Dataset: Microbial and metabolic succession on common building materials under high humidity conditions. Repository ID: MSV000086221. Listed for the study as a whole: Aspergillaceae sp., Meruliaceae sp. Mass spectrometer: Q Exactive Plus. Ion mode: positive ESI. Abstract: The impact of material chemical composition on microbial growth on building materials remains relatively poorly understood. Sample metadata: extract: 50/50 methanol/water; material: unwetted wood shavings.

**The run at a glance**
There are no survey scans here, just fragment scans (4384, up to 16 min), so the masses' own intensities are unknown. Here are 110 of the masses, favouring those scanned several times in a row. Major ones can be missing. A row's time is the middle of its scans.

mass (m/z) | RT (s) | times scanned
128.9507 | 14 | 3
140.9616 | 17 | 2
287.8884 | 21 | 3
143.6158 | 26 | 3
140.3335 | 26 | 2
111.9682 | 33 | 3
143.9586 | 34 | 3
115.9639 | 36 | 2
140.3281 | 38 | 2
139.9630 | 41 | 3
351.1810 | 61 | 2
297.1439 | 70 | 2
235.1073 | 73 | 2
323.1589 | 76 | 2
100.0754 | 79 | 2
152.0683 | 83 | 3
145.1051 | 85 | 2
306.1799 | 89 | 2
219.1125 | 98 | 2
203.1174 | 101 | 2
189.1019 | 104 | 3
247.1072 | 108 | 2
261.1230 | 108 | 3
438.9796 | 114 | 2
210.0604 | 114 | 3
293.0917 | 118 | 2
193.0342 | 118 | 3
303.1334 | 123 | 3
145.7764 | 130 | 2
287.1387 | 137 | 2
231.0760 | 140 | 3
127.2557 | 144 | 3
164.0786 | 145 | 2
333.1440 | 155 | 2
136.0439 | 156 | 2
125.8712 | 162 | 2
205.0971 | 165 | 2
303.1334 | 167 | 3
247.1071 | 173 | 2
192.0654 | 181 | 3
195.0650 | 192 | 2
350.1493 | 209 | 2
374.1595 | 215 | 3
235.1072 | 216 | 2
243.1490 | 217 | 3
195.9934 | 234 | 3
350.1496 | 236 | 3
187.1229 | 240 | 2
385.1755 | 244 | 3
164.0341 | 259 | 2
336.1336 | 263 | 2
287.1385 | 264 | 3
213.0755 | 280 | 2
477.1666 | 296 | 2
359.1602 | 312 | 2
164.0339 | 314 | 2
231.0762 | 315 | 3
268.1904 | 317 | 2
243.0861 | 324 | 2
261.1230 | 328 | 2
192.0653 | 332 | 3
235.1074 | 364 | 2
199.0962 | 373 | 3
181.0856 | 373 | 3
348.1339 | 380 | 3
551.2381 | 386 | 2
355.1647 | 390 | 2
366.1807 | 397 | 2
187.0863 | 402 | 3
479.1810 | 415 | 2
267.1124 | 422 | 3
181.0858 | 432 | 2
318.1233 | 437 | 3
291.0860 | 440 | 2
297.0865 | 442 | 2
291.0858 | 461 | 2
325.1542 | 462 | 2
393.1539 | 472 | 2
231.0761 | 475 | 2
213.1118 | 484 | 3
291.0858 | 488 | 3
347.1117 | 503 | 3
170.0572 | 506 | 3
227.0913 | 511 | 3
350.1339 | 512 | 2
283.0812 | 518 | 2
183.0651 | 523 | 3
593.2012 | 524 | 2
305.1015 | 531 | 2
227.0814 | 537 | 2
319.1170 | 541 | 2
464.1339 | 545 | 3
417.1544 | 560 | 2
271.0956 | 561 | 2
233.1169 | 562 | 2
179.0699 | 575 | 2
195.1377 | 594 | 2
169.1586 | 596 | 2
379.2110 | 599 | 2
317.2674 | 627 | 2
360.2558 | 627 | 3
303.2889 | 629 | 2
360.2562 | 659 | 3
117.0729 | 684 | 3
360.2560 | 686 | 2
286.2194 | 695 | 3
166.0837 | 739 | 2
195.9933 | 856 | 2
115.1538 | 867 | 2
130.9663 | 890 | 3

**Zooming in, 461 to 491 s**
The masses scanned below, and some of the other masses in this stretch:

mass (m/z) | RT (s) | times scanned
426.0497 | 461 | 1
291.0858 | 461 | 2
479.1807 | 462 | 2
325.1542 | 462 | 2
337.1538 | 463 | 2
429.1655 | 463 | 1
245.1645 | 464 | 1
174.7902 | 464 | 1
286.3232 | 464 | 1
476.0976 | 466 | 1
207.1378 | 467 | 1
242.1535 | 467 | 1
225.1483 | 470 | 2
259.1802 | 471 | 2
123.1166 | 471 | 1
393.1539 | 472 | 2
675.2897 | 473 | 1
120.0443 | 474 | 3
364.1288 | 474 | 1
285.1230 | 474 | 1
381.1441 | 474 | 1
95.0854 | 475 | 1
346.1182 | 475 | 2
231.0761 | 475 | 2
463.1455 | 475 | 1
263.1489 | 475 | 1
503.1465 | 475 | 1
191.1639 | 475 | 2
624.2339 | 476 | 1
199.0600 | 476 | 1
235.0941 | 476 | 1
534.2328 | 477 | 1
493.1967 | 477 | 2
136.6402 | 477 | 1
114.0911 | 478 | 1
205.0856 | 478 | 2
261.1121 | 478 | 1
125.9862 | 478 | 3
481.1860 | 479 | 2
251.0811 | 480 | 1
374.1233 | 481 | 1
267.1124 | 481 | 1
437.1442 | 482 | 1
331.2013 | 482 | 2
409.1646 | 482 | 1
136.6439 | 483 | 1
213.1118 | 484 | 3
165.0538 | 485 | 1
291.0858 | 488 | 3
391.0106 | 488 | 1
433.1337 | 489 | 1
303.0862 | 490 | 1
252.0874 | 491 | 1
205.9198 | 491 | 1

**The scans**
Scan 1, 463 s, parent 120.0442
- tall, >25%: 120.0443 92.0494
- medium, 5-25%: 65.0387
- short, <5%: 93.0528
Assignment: Best structure, with high confidence: 2-Aminobenzoic acid, Nc1ccccc1C(=O)O (C7H7NO2, [M+H-H2O]+). (p = 0.94).
Ranked candidates for C7H7NO2 [M+H-H2O]+:
2-Aminobenzoic acid, Nc1ccccc1C(=O)O, p=94%
not listed, p=6%

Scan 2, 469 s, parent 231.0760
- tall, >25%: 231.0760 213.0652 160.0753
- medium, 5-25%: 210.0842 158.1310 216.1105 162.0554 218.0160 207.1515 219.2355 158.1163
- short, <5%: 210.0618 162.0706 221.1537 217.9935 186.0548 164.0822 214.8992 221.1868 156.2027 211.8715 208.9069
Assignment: Neutral losses: H2O to 213.0652. Tentative composition C12H11N2O3+. (p = 0.84)

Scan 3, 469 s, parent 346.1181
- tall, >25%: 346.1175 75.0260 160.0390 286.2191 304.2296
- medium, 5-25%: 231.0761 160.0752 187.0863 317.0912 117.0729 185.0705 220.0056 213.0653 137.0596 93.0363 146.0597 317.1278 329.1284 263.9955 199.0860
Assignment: Tentative composition C20H16N3O3+. Another ion of the same compound would help confirm this.

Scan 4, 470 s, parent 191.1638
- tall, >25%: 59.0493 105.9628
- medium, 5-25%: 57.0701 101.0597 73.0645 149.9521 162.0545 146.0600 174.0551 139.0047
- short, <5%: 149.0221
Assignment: Likely formula C10H22O3 ([M+H]+, ion C10H23O3+). (p = 0.79). Likely class: Organooxygen compounds.
Ranked candidates for C10H22O3 [M+H]+:
1-(1-butoxypropan-2-yloxy)propan-2-ol, CCCCOCC(C)OCC(C)O, p=18%
2-(2-butoxypropoxy)propan-1-ol, CCCCOC(C)COC(C)CO, p=5%
not listed, p=77%

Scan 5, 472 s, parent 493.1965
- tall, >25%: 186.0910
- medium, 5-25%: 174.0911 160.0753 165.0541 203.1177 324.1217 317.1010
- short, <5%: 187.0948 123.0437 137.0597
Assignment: Tentative formulas, best first: C27H29N2O7+, score 0.38. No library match.

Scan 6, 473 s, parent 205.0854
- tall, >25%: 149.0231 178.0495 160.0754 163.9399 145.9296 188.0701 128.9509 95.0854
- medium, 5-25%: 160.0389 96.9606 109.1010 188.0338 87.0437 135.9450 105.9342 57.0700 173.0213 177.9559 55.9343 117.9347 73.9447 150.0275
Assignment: Neutral losses: C4H8 to 149.0231. Composition C12H13O3+; not identified further. This scan alone may not settle the call. Some main peaks are unassigned, so the spectrum may be mixed.

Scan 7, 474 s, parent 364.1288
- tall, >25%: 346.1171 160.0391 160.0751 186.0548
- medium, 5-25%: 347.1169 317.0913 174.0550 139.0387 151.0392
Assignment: Likely formula C20H17N3O4 ([M+H]+, ion C20H18N3O4+). (p = 0.80).
Ranked candidates for C20H17N3O4 [M+H]+:
CCCCn1c(=O)c2c(N)c3c(=O)c4ccccc4c(=O)c3c(N)c2c1=O, p=13%
not listed, p=87%

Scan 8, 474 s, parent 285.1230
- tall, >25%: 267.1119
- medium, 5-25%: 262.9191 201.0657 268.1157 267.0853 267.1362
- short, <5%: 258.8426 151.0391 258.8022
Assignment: Neutral losses: H2O to 267.1119. Tentative formulas, best first: C16H17N2O3+, score 0.91. The first would be C16H16N2O3 as [M+H]+. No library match.

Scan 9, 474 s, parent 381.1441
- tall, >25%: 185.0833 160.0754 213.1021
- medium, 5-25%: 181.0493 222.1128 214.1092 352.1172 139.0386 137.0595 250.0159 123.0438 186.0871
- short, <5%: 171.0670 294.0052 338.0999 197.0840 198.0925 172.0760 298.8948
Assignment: Tentative composition C21H21N2O5+. (p = 0.57)

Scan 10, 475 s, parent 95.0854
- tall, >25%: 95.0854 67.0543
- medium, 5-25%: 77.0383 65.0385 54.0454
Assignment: Composition C7H11+; not identified further. Possibly formed in the source. (p = 0.99)

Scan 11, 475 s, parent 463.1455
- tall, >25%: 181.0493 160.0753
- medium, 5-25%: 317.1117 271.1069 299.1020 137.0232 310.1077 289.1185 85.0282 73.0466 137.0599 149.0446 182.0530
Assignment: By mass alone: 85.0282 C4H5O2+. Tentative formulas, best first: C20H23N4O9+, score 0.23; C21H27N4O4S2+, score 0.13. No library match.

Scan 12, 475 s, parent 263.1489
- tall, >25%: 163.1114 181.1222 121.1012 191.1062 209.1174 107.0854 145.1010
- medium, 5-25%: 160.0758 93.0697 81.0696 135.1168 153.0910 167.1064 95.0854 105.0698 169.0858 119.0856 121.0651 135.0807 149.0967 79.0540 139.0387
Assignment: Likely formula C12H22O6 ([M+H]+, ion C12H23O6+). (p = 0.98)

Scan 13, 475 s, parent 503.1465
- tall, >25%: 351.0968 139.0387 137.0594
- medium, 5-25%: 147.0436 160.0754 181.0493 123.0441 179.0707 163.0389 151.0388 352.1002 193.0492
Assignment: By mass alone: 139.0387 C7H7O3+, 123.0441 C7H7O2+. Formula: undetermined. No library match.

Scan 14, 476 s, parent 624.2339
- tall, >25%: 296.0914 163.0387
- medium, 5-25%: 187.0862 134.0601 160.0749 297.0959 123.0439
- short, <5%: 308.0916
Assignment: Tentative composition C35H34N3O8+. (p = 0.61)

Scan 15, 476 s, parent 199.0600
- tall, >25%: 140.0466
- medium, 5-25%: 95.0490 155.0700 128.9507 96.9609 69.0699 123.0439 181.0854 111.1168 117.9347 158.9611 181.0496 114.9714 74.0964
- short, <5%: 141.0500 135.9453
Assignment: Likely formula C9H10O5 ([M+H]+, ion C9H11O5+). (p = 0.99).
Ranked candidates for C9H10O5 [M+H]+:
Syringic acid, COc1cc(C(=O)O)cc(OC)c1O, p=16%
3-Hydroxy-4,5-dimethoxybenzoic acid, COc1cc(C(=O)O)cc(O)c1OC, p=14%
not listed, p=70%

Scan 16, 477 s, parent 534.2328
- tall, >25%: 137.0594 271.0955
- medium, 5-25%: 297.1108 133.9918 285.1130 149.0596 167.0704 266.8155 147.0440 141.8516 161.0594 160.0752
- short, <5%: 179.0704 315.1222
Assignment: Likely formula C27H32O10 ([M+NH4]+, ion C27H36NO10+). (p = 0.95). Likely class: Dibenzylbutane lignans.
Ranked candidates for C27H32O10 [M+NH4]+:
COc1cc(C(O)C(CO)Oc2ccc(C(O)C(CO)c3ccc(O)c(OC)c3)cc2OC)ccc1O, p=44%
COc1cc(C(O)C(CO)Oc2ccc(C(O)C(CO)Oc3ccccc3OC)cc2OC)ccc1O, p=6%
not listed, p=50%

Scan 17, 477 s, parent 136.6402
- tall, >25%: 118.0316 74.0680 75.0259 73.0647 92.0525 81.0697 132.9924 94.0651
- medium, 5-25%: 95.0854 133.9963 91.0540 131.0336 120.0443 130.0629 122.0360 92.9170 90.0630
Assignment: Formula: undetermined. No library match.

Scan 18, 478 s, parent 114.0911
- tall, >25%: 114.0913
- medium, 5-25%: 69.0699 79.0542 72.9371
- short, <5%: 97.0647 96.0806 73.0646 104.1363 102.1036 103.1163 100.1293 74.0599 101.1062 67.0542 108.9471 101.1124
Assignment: Composition C6H12NO+; not identified further. (p = 1.00)

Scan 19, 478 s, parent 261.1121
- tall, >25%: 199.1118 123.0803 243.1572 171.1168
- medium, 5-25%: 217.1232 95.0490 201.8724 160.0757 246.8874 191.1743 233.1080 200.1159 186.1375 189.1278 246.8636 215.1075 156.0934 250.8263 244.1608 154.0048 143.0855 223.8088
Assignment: Composition C15H17O4+; not identified further. (p = 0.98)

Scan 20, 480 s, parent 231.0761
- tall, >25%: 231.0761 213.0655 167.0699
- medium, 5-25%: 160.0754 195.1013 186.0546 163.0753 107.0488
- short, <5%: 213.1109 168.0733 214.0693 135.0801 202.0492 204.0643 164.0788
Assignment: Likely formula C12H10N2O3 ([M+H]+, ion C12H11N2O3+). (p = 0.83)

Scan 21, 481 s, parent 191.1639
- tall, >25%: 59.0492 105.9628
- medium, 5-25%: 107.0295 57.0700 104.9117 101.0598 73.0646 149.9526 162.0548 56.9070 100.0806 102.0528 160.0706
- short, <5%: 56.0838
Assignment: Likely formula C10H22O3 ([M+H]+, ion C10H23O3+). (p = 0.94). Likely class: Organooxygen compounds.
Ranked candidates for C10H22O3 [M+H]+:
1-(1-butoxypropan-2-yloxy)propan-2-ol, CCCCOCC(C)OCC(C)O, p=11%
3-(3-butoxypropoxy)propan-1-ol, CCCCOCCCOCCCO (in silico), p=9%
not listed, p=80%

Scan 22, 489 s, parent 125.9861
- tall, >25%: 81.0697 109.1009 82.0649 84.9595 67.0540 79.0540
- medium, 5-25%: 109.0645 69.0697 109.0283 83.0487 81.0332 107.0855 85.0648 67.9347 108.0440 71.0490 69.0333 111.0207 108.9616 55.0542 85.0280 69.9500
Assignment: Formula: undetermined. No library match.

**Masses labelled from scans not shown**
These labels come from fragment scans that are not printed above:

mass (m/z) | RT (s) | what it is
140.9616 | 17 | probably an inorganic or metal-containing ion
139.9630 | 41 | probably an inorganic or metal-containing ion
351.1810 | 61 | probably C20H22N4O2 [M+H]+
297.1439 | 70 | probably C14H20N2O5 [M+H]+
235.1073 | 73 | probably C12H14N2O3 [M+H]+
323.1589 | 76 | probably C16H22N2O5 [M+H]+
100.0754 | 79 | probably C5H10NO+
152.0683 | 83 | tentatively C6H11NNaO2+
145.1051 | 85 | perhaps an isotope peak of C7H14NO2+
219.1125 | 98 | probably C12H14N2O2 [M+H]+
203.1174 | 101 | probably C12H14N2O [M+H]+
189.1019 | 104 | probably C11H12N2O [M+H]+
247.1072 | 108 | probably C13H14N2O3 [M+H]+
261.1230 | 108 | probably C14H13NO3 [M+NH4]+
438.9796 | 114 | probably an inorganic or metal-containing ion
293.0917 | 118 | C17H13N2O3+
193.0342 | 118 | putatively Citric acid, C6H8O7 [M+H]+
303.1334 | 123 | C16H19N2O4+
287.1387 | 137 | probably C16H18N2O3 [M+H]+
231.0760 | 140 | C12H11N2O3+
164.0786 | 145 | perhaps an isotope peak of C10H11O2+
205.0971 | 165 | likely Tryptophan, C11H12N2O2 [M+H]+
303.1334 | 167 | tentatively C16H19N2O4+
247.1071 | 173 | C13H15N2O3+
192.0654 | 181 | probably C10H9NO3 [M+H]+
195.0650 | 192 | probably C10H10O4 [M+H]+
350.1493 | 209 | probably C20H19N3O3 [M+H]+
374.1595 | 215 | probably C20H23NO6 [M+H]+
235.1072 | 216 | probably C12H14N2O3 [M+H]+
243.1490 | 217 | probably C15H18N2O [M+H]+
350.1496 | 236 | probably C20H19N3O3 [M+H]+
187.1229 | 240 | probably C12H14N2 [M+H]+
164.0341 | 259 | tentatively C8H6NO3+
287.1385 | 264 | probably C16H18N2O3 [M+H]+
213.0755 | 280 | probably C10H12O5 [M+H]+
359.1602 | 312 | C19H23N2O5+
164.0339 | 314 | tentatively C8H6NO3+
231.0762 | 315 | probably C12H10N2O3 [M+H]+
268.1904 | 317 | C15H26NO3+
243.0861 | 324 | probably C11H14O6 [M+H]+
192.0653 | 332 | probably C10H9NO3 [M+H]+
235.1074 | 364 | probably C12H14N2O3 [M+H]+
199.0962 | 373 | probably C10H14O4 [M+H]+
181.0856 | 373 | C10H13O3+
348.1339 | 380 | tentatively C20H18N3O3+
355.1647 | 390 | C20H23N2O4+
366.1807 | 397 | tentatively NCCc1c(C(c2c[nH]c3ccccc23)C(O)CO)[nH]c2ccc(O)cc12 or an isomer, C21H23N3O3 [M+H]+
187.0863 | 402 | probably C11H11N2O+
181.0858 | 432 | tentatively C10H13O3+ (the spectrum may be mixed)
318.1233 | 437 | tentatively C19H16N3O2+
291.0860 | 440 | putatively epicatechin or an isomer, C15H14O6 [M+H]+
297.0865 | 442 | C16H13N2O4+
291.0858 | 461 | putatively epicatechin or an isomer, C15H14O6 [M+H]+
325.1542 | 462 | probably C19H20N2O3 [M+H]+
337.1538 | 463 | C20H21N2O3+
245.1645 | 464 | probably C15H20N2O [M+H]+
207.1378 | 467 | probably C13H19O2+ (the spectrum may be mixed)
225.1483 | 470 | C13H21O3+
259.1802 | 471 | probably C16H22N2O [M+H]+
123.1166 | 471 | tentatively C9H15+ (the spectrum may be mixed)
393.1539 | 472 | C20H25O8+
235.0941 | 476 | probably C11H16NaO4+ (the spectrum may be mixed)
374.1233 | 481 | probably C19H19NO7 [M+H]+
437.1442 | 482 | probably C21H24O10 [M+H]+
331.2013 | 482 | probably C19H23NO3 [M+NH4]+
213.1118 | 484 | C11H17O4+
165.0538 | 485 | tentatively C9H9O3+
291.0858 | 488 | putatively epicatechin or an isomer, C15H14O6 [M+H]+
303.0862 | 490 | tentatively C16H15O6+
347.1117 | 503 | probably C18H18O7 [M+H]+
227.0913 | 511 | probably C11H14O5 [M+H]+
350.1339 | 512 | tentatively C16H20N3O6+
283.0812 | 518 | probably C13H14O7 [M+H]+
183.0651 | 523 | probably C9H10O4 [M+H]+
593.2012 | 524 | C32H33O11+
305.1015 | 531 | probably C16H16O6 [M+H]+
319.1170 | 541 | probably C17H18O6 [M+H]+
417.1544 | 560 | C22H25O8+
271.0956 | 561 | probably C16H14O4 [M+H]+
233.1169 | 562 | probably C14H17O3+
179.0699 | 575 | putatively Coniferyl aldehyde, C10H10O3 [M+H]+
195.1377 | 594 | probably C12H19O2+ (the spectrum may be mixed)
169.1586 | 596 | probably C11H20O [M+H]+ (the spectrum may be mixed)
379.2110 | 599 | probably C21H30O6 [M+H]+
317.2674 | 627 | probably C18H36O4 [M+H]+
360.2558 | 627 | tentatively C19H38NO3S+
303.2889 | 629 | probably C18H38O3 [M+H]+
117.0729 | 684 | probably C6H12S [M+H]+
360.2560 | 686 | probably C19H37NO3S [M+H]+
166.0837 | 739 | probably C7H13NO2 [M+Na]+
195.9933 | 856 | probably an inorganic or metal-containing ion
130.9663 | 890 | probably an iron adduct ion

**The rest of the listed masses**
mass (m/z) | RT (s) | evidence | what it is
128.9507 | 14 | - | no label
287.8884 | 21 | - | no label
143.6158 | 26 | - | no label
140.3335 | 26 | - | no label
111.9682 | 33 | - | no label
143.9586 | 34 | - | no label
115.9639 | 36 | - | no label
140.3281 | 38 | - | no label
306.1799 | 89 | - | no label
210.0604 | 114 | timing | probably [M+NH4]+ of the molecule that gives 193.0342 (putatively Citric acid)
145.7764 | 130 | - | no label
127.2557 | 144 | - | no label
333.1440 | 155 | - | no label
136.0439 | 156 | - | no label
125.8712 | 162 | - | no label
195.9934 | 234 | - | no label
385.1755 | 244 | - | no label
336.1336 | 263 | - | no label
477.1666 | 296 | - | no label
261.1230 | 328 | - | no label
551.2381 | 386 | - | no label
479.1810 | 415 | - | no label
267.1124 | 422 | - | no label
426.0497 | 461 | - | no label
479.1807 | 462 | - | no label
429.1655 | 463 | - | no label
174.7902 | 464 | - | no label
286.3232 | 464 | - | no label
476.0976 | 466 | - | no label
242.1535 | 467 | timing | probably [M+H-NH3]+ of the molecule that gives 259.1802 (C16H22N2O)
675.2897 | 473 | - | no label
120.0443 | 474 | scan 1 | 2-Aminobenzoic acid, C7H7NO2 [M+H-H2O]+
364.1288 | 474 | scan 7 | probably C20H17N3O4 [M+H]+
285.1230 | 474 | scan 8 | no label
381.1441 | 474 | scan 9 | tentatively C21H21N2O5+
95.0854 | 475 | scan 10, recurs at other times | C7H11+ (perhaps background, or a peak's tail)
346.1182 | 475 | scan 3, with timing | probably [M+H-H2O]+ of the molecule that gives 364.1288 (C20H17N3O4)
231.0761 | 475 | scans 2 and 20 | probably C12H10N2O3 [M+H]+
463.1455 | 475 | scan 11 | no label
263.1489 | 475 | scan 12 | probably C12H22O6 [M+H]+
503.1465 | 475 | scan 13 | no label
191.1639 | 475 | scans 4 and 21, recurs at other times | probably C10H22O3 [M+H]+ (perhaps background, or a peak's tail)
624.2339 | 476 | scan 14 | tentatively C35H34N3O8+
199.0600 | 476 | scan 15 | probably C9H10O5 [M+H]+
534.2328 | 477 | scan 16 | probably C27H32O10 [M+NH4]+
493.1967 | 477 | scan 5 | no label
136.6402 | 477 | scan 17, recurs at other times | no label (perhaps background, or a peak's tail)
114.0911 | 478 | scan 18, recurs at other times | C6H12NO+ (perhaps background, or a peak's tail)
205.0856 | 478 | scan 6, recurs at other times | probably C12H13O3+ (the spectrum may be mixed) (perhaps background, or a peak's tail)
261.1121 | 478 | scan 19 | C15H17O4+
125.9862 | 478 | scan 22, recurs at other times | no label (perhaps background, or a peak's tail)
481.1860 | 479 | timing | probably [M+H-2H2O]+ of the molecule that gives 534.2328 (C27H32O10)
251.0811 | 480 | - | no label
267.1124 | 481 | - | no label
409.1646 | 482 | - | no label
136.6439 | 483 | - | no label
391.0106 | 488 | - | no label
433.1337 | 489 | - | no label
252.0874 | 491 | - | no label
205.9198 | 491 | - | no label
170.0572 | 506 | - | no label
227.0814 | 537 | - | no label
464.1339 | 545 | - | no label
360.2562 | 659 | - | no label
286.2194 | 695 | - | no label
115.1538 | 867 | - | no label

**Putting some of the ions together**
- At 118 s, 2 masses probably come from one molecule, putatively Citric acid (C6H8O7): 193.0342 [M+H]+ and 210.0604 [M+NH4]+.
- At 471 s, 2 masses probably come from one molecule, C16H22N2O: 259.1802 [M+H]+ and 242.1535 [M+H-NH3]+.
- At 474 s, 2 masses probably come from one molecule, C20H17N3O4: 364.1288 [M+H]+ and 346.1182 [M+H-H2O]+.
- At 477 s, 2 masses probably come from one molecule, C27H32O10: 534.2328 [M+NH4]+ and 481.1860 [M+H-2H2O]+.